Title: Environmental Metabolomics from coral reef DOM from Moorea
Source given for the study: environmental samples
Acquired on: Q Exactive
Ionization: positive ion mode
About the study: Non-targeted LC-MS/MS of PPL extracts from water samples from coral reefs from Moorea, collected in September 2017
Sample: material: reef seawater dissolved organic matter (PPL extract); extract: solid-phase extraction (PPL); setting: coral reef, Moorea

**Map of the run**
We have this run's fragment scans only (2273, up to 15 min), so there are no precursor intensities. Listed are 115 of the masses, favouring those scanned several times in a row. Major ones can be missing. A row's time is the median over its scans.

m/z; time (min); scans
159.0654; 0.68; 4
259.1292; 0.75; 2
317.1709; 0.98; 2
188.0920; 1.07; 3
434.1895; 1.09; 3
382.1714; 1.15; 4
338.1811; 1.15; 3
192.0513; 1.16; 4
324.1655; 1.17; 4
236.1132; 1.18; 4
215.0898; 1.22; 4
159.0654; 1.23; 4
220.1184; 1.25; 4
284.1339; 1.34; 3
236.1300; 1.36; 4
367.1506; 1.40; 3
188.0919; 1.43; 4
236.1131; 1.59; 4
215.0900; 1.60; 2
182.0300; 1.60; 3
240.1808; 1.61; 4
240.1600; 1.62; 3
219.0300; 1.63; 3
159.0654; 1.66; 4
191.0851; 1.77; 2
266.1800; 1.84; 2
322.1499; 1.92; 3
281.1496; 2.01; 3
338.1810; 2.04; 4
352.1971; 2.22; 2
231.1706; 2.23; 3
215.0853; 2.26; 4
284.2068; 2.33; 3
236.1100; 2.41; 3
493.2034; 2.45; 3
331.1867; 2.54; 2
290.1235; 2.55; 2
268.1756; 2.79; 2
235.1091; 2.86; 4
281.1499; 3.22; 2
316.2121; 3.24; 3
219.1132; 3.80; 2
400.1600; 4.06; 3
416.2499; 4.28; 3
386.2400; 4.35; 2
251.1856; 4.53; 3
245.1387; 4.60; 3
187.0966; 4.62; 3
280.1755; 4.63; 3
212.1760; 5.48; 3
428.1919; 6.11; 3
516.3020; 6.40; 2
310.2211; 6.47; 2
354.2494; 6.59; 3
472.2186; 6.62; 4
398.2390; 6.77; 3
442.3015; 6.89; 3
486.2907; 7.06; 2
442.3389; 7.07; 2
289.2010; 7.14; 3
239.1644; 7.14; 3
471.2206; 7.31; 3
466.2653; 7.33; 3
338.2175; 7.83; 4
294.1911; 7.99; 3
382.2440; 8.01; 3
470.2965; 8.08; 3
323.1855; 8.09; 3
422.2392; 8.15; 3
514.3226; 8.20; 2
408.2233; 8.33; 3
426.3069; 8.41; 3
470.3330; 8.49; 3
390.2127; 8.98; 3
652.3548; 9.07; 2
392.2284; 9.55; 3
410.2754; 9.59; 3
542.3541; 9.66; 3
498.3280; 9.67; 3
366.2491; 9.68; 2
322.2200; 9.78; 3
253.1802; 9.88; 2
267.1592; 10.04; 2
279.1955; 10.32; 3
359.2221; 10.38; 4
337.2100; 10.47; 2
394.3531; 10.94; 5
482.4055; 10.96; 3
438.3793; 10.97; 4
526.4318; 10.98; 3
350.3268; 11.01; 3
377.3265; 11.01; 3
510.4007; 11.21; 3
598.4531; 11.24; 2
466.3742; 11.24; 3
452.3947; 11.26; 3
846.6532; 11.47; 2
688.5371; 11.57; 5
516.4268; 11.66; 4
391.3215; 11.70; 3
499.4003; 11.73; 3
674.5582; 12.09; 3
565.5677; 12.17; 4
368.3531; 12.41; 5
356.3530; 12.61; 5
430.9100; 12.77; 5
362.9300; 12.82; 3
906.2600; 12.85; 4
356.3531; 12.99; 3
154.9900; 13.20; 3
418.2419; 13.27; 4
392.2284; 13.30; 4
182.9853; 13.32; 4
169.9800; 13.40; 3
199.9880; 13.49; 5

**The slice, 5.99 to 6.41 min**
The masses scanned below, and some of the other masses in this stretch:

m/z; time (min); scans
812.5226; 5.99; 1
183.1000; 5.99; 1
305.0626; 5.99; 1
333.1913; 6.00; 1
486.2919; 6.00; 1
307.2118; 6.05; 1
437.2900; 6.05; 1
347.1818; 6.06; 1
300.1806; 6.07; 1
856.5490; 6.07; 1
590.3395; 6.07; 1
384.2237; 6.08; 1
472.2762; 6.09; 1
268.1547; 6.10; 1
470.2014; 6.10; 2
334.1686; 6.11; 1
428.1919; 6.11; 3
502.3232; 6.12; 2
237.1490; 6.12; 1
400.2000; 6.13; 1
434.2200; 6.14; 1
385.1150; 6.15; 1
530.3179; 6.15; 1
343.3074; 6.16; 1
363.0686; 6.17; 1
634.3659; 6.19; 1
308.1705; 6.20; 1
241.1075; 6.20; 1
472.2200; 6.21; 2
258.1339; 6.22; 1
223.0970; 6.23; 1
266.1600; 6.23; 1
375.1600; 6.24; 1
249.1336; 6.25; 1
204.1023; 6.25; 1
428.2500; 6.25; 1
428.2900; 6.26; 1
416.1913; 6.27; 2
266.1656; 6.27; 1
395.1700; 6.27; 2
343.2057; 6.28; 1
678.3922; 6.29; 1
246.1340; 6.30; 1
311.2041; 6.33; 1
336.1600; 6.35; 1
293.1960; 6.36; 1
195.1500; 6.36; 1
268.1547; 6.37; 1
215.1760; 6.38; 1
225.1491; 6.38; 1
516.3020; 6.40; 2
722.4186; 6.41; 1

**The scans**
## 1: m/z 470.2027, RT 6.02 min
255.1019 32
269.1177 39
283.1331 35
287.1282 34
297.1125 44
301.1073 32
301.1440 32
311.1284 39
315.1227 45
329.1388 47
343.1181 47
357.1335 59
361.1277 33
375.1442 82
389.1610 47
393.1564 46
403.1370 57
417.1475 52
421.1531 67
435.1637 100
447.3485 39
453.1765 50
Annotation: Composition C22H32NO10+; not identified further.
Fragment ions: m/z 453.1765 C22H29O10+ (NH3 lost) | m/z 389.1610 C21H25O7+ | m/z 375.1442 C20H23O7+ | m/z 361.1277 C19H21O7+ | m/z 357.1335 C20H21O6+ | m/z 343.1181 C19H19O6+ | m/z 329.1388 C19H21O5+ | m/z 311.1284 C19H19O4+ | m/z 301.1440 C18H21O4+ | m/z 287.1282 C17H19O4+ | m/z 255.1019 C16H15O3+

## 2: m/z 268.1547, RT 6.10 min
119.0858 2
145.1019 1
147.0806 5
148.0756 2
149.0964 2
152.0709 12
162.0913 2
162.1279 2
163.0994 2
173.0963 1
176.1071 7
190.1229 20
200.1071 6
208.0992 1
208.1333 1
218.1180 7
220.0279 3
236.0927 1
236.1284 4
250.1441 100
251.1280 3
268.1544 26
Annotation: Composition C14H22NO4+; not identified further.
Fragment ions: m/z 268.1544 C14H22NO4+ precursor | m/z 250.1441 C14H20NO3+ (H2O lost) | m/z 236.1284 C13H18NO3+ (CH4O lost) | m/z 218.1180 C13H16NO2+ | m/z 200.1071 C13H14NO+ | m/z 190.1229 C12H16NO+ (C2H6O3 lost) | m/z 176.1071 C11H14NO+ (C3H8O3 lost) | m/z 152.0709 C8H10NO2+ | m/z 147.0806 C10H11O+

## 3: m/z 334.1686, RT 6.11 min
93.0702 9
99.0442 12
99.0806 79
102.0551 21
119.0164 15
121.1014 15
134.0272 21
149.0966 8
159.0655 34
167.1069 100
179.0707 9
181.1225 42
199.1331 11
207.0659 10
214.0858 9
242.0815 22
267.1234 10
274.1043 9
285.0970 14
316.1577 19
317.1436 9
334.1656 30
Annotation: Ion formula probably C15H28NO5S+.
Fragment ions: m/z 334.1656 C15H28NO5S+ precursor | m/z 316.1577 C15H26NO4S+ (H2O lost) | m/z 199.1331 C11H19O3+ | m/z 181.1225 C11H17O2+ | m/z 179.0707 C10H11O3+ | m/z 167.1069 C10H15O2+ | m/z 159.0655 C7H11O4+ | m/z 149.0966 C10H13O+ | m/z 134.0272 C4H8NO2S+ | m/z 121.1014 C9H13+ | m/z 119.0164 C4H7O2S+ | m/z 102.0551 C4H8NO2+ | m/z 99.0806 C6H11O+ | m/z 99.0442 C5H7O2+ | m/z 93.0702 C7H9+

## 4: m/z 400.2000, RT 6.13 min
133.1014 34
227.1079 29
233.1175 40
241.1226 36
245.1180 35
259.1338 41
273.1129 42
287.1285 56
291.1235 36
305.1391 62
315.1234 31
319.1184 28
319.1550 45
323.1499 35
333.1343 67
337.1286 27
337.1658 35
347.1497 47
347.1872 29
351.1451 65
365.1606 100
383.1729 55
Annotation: Precursor loses NH3 to 383.1729. Fragments with one fitting formula: 133.1014 C10H13+. No confident formula. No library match.

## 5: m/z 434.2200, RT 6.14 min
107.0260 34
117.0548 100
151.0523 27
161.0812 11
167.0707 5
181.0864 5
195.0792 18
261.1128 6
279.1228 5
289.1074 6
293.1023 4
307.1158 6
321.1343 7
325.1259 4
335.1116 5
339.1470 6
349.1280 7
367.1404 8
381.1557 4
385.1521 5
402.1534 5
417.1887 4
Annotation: Fragments with one fitting formula: 167.0707 C9H11O3+, 161.0812 C7H13O4+, 117.0548 C5H9O3+. No confident formula. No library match.

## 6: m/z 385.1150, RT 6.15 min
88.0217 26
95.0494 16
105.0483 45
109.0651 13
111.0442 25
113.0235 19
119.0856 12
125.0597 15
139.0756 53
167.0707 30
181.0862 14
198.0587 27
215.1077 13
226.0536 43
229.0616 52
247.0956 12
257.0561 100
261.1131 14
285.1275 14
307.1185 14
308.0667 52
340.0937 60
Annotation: Precursor loses CH3NO to 340.0937. Fragments with one fitting formula: 167.0707 C9H11O3+, 139.0756 C8H11O2+, 125.0597 C7H9O2+, 119.0856 C9H11+, 113.0235 C5H5O3+, 111.0442 C6H7O2+, 109.0651 C7H9O+, 95.0494 C6H7O+. Tentative formulas, best first: C18H17N4O6+ 0.45. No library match.

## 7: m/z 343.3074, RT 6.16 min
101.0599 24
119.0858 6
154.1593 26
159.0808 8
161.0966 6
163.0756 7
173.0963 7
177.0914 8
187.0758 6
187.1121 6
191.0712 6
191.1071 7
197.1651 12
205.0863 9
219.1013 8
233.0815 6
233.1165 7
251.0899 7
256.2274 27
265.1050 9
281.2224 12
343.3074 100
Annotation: Fragments with one fitting formula: 154.1593 C10H20N+, 119.0858 C9H11+, 101.0599 C5H9O2+. No confident formula. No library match.

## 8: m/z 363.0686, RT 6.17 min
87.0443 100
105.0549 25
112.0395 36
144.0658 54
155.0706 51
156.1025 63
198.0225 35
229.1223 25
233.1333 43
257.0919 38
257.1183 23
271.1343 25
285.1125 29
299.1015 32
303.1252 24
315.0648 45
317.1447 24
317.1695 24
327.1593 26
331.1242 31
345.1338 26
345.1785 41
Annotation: Ion formula probably C13H19N2O6S2+. A better scan would help confirm this.

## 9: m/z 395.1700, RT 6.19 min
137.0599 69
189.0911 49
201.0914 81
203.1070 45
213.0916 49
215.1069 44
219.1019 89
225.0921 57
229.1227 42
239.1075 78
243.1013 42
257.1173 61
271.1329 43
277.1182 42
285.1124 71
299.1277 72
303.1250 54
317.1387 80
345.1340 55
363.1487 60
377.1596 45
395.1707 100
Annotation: Likely formula C20H26O8 ([M+H]+, ion C20H27O8+).
Fragment ions: m/z 395.1707 C20H27O8+ precursor | m/z 377.1596 C20H25O7+ (H2O lost) | m/z 345.1340 C19H21O6+ | m/z 317.1387 C18H21O5+ (C2H6O3 lost) | m/z 299.1277 C18H19O4+ | m/z 285.1124 C17H17O4+ | m/z 271.1329 C17H19O3+ | m/z 257.1173 C16H17O3+ | m/z 243.1013 C15H15O3+ | m/z 229.1227 C15H17O2+ | m/z 219.1019 C13H15O3+ | m/z 215.1069 C14H15O2+ | m/z 213.0916 C14H13O2+ | m/z 203.1070 C13H15O2+ | m/z 201.0914 C13H13O2+ | m/z 189.0911 C12H13O2+ | m/z 137.0599 C8H9O2+

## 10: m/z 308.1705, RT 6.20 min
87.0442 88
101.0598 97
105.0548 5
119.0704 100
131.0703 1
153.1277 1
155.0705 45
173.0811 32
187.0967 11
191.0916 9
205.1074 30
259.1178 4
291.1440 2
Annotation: [M+NH4]+ of C13H22O7; best candidate, uncertain: COC(=O)CC(C)OC(=O)CC(C)OC(=O)CC(C)O. Likely class: Carboxylic acids and derivatives.
Ranked candidates for C13H22O7 [M+NH4]+: COC(=O)CC(C)OC(=O)CC(C)OC(=O)CC(C)O 51% | none of these 49%
Fragment ions: m/z 205.1074 C9H17O5+ | m/z 191.0916 C8H15O5+ | m/z 187.0967 C9H15O4+ | m/z 173.0811 C8H13O4+ | m/z 155.0705 C8H11O3+ | m/z 119.0704 C5H11O3+ | m/z 105.0548 C4H9O3+ | m/z 101.0598 C5H9O2+ | m/z 87.0442 C4H7O2+

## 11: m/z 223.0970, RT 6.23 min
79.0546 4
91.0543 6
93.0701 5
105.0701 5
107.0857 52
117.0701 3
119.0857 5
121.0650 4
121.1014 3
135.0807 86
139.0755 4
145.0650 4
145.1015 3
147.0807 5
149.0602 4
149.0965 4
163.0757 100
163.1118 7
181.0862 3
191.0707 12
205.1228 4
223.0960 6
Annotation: Composition C12H15O4+; not identified further.
Fragment ions: m/z 223.0960 C12H15O4+ precursor | m/z 191.0707 C11H11O3+ (CH4O lost) | m/z 163.0757 C10H11O2+ (C2H4O2 lost) | m/z 149.0965 C10H13O+ (C2H2O3 lost) | m/z 147.0807 C10H11O+ (C2H4O3 lost) | m/z 145.0650 C10H9O+ (C2H6O3 lost) | m/z 135.0807 C9H11O+ (C3H4O3 lost) | m/z 119.0857 C9H11+ | m/z 107.0857 C8H11+ | m/z 105.0701 C8H9+ | m/z 93.0701 C7H9+ | m/z 91.0543 C7H7+ | m/z 79.0546 C6H7+

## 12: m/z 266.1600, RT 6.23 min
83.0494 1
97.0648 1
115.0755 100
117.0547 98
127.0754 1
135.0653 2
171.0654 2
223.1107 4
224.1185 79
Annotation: Fragments with one fitting formula: 117.0547 C5H9O3+, 115.0755 C6H11O2+. No confident formula. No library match.

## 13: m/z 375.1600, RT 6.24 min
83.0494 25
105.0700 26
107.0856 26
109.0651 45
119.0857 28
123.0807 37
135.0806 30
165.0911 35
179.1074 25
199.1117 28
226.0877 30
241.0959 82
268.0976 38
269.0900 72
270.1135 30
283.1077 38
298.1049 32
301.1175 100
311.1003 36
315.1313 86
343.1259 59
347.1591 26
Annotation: Fragments with one fitting formula: 135.0806 C9H11O+, 123.0807 C8H11O+, 119.0857 C9H11+, 109.0651 C7H9O+, 107.0856 C8H11+, 105.0700 C8H9+, 83.0494 C5H7O+. No confident formula. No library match.

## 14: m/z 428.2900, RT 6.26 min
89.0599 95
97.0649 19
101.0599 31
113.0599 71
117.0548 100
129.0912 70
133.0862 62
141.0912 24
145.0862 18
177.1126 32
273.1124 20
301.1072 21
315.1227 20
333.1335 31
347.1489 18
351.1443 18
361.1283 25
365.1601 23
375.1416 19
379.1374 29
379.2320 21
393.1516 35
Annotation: Fragments with one fitting formula: 145.0862 C7H13O3+, 141.0912 C8H13O2+, 133.0862 C6H13O3+, 129.0912 C7H13O2+, 117.0548 C5H9O3+, 113.0599 C6H9O2+, 101.0599 C5H9O2+, 97.0649 C6H9O+, 89.0599 C4H9O2+. Often a marker: 133.0862 (polyethylene glycol unit), 89.0599 (polyethylene glycol unit); isomers are possible. No confident formula. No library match.

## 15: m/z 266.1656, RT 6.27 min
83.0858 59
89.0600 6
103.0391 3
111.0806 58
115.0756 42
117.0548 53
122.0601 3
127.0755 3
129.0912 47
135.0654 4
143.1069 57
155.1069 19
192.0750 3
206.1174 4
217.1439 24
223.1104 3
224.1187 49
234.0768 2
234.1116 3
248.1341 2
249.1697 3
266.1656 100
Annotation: Likely formula C17H19N3 ([M+H]+, ion C17H20N3+). Much of the strong signal is not assigned to this ion.

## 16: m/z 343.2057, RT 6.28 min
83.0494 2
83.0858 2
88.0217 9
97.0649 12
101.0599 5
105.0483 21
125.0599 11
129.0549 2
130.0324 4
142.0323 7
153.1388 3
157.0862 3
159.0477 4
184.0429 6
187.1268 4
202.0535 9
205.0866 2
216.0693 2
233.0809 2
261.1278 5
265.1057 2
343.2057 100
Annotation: Ion formula probably C17H31N2O3S+.
Fragment ions: m/z 343.2057 C17H31N2O3S+ precursor | m/z 261.1278 C11H21N2O3S+ (C6H10 lost) | m/z 216.0693 C9H14NO3S+ | m/z 202.0535 C8H12NO3S+ | m/z 187.1268 C9H19N2S+ | m/z 184.0429 C8H10NO2S+ | m/z 159.0477 C7H11O2S+ | m/z 157.0862 C8H13O3+ | m/z 153.1388 C9H17N2+ | m/z 142.0323 C6H8NOS+ | m/z 130.0324 C5H8NOS+ | m/z 129.0549 C6H9O3+ | m/z 125.0599 C7H9O2+ | m/z 105.0483 C3H9N2S+ | m/z 101.0599 C5H9O2+ | m/z 97.0649 C6H9O+ | m/z 88.0217 C3H6NS+ | m/z 83.0858 C6H11+ | m/z 83.0494 C5H7O+

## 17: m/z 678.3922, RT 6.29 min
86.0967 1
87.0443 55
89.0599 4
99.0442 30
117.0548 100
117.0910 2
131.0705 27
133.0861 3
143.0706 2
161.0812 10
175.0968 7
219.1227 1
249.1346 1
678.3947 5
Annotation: Tentatively COC(=O)CCOCCOCCOCCOCCOCCOCCOCCOCCOCCOCCOCCOCC(=O)OC or a related isomer (C29H56O16, [M+NH4]+). Likely class: Carboxylic acids and derivatives.
Ranked candidates for C29H56O16 [M+NH4]+: COC(=O)CCOCCOCCOCCOCCOCCOCCOCCOCCOCCOCCOCCOCC(=O)OC 37% | COC(=O)CCOCCOCCOCCOCCOCCOCCOCCOCCOCCOCCOCCOCCC(=O)O 25% | CC(=O)OCCOCCOCCOCCOCCOCCOCCOCCOCCOCCOCCOCCOCCC(=O)O 7% | COC(=O)COCCOCCOCCOCCOCCOCCOCCOCCOCCOCCOCCOCCOC(C)=O 4% | none of these 27%
Fragment ions: m/z 678.3947 C29H60NO16+ precursor | m/z 175.0968 C8H15O4+ | m/z 161.0812 C7H13O4+ | m/z 131.0705 C6H11O3+ | m/z 117.0548 C5H9O3+ | m/z 99.0442 C5H7O2+ | m/z 89.0599 C4H9O2+ | m/z 87.0443 C4H7O2+

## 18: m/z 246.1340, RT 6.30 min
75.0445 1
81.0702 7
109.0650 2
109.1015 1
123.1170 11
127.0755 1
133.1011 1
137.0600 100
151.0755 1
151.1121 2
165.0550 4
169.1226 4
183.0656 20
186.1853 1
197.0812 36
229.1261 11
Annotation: Likely formula C11H16O5 ([M+NH4]+, ion C11H20NO5+).
Fragment ions: m/z 197.0812 C10H13O4+ | m/z 183.0656 C9H11O4+ | m/z 169.1226 C10H17O2+ (CH3NO3 lost) | m/z 137.0600 C8H9O2+ | m/z 123.1170 C9H15+ | m/z 81.0702 C6H9+

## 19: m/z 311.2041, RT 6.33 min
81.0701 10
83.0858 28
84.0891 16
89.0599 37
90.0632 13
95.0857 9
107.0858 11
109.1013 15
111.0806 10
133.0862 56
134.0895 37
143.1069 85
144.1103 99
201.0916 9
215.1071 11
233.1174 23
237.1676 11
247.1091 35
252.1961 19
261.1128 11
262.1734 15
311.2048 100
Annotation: Fragments with one fitting formula: 143.1069 C8H15O2+, 111.0806 C7H11O+, 109.1013 C8H13+, 107.0858 C8H11+, 95.0857 C7H11+, 89.0599 C4H9O2+, 83.0858 C6H11+, 81.0701 C6H9+. Often a marker: 89.0599 (polyethylene glycol unit); isomers are possible. No confident formula. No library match.

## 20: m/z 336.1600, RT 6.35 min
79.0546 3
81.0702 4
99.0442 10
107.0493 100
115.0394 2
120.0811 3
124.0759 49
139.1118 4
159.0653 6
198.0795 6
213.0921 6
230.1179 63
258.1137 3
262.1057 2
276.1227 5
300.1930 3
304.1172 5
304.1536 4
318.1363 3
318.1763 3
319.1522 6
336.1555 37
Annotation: Tentatively 2-[[bis[(2-hydroxyphenyl)methyl]amino]methyl]phenol, Oc1ccccc1CN(Cc1ccccc1O)Cc1ccccc1O or a related isomer (C21H21NO3, [M+H]+).
Ranked candidates for C21H21NO3 [M+H]+: 2-[[bis[(2-hydroxyphenyl)methyl]amino]methyl]phenol, Oc1ccccc1CN(Cc1ccccc1O)Cc1ccccc1O 28% | none of these 72%
Fragment ions: m/z 230.1179 C14H16NO2+ | m/z 213.0921 C14H13O2+ | m/z 124.0759 C7H10NO+ | m/z 107.0493 C7H7O+ | m/z 99.0442 C5H7O2+

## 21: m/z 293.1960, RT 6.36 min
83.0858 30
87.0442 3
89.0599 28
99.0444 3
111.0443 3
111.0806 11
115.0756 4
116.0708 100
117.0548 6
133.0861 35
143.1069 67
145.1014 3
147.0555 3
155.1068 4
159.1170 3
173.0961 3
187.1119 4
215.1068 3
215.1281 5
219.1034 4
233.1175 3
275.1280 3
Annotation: Likely formula C14H28O6 ([M+H]+, ion C14H29O6+).
Ranked candidates for C14H28O6 [M+H]+: COC(=O)CCCCCCOCCOCCOCCO (in silico) 10% | none of these 90%
Fragment ions: m/z 215.1281 C11H19O4+ | m/z 155.1068 C9H15O2+ | m/z 143.1069 C8H15O2+ | m/z 133.0861 C6H13O3+ | m/z 117.0548 C5H9O3+ | m/z 111.0806 C7H11O+ | m/z 89.0599 C4H9O2+ | m/z 83.0858 C6H11+

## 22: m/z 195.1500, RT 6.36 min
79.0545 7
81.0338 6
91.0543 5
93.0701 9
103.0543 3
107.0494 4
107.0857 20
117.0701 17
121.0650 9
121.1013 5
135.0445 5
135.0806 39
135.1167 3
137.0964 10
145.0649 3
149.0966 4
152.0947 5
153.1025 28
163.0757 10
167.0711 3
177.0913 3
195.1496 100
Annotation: Composition C11H19N2O+; not identified further.
Fragment ions: m/z 195.1496 C11H19N2O+ precursor | m/z 153.1025 C8H13N2O+ (C3H6 lost) | m/z 152.0947 C8H12N2O+• | m/z 149.0966 C10H13O+ (CH6N2 lost) | m/z 137.0964 C9H13O+ (C2H6N2 lost) | m/z 135.1167 C10H15+ (CH4N2O lost) | m/z 135.0806 C9H11O+ (C2H8N2 lost) | m/z 121.1013 C9H13+ (C2H6N2O lost) | m/z 121.0650 C8H9O+ (C3H10N2 lost) | m/z 117.0701 C9H9+ | m/z 107.0857 C8H11+ (C3H8N2O lost) | m/z 107.0494 C7H7O+ (C4H12N2 lost) | m/z 103.0543 C8H7+ | m/z 93.0701 C7H9+ | m/z 91.0543 C7H7+ | m/z 81.0338 C5H5O+ | m/z 79.0545 C6H7+

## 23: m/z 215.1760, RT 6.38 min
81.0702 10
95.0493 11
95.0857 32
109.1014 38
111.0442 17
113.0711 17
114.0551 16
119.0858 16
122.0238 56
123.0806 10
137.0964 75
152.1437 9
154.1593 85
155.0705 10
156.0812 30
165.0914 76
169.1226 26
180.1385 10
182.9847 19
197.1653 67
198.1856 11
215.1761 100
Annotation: Likely formula C11H22N2O2 ([M+H]+, ion C11H23N2O2+).
Fragment ions: m/z 215.1761 C11H23N2O2+ precursor | m/z 197.1653 C11H21N2O+ (H2O lost) | m/z 180.1385 C11H18NO+ (H2O + NH3 lost) | m/z 169.1226 C10H17O2+ (CH6N2 lost) | m/z 154.1593 C10H20N+ (CH3NO2 lost) | m/z 152.1437 C10H18N+ (CH5NO2 lost) | m/z 137.0964 C9H13O+ | m/z 123.0806 C8H11O+ | m/z 119.0858 C9H11+ | m/z 114.0551 C5H8NO2+ | m/z 113.0711 C5H9N2O+ | m/z 111.0442 C6H7O2+ | m/z 109.1014 C8H13+ | m/z 95.0857 C7H11+ | m/z 95.0493 C6H7O+ | m/z 81.0702 C6H9+

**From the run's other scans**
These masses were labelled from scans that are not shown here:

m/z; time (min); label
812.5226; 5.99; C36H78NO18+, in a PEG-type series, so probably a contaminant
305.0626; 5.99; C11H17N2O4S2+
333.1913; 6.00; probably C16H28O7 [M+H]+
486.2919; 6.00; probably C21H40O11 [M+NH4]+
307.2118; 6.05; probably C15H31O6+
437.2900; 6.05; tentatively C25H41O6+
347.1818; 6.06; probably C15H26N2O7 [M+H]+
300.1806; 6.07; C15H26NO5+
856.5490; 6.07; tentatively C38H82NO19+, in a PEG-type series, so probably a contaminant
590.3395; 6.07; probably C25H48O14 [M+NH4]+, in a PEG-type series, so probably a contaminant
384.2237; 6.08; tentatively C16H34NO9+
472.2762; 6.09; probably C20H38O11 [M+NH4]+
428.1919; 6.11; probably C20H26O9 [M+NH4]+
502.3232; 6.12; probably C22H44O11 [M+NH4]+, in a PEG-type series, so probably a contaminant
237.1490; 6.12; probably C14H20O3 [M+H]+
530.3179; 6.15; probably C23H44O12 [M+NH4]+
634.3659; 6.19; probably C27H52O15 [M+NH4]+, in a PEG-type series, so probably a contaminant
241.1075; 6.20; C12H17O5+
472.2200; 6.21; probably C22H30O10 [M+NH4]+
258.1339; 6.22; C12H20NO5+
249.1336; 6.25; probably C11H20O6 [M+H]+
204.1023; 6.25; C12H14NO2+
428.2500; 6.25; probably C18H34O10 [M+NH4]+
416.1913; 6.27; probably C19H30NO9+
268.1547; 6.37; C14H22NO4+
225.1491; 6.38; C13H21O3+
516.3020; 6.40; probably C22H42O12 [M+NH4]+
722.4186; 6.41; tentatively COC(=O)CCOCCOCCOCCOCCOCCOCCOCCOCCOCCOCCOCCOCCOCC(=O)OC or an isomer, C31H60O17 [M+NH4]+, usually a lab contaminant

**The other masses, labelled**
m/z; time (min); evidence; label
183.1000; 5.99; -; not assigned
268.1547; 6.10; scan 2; C14H22NO4+
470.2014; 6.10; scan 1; C22H32NO10+
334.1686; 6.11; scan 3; tentatively C15H28NO5S+
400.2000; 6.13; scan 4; not assigned
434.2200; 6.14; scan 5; not assigned
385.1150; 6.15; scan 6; not assigned
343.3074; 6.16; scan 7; not assigned
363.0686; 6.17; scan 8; tentatively C13H19N2O6S2+
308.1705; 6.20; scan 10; tentatively COC(=O)CC(C)OC(=O)CC(C)OC(=O)CC(C)O, C13H22O7 [M+NH4]+
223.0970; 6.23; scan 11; C12H15O4+
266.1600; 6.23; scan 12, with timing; probably [M+NH4]+ of the molecule that gives 249.1336 (C11H20O6)
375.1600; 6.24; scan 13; not assigned
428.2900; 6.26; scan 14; not assigned
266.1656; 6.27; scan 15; probably C17H19N3 [M+H]+ (the spectrum may be mixed)
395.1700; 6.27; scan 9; probably C20H26O8 [M+H]+
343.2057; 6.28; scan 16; tentatively C17H31N2O3S+
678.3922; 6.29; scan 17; tentatively COC(=O)CCOCCOCCOCCOCCOCCOCCOCCOCCOCCOCCOCCOCC(=O)OC or an isomer, C29H56O16 [M+NH4]+, usually a lab contaminant
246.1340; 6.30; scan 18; probably C11H16O5 [M+NH4]+
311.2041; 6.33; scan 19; not assigned
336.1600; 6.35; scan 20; tentatively 2-[[bis[(2-hydroxyphenyl)methyl]amino]methyl]phenol or an isomer, C21H21NO3 [M+H]+
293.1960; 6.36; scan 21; probably C14H28O6 [M+H]+
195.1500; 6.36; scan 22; C11H19N2O+
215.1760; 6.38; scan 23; probably C11H22N2O2 [M+H]+

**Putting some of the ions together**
- At 6.25 min, 2 masses probably come from one molecule, C11H20O6: 249.1336 [M+H]+ and 266.1600 [M+NH4]+.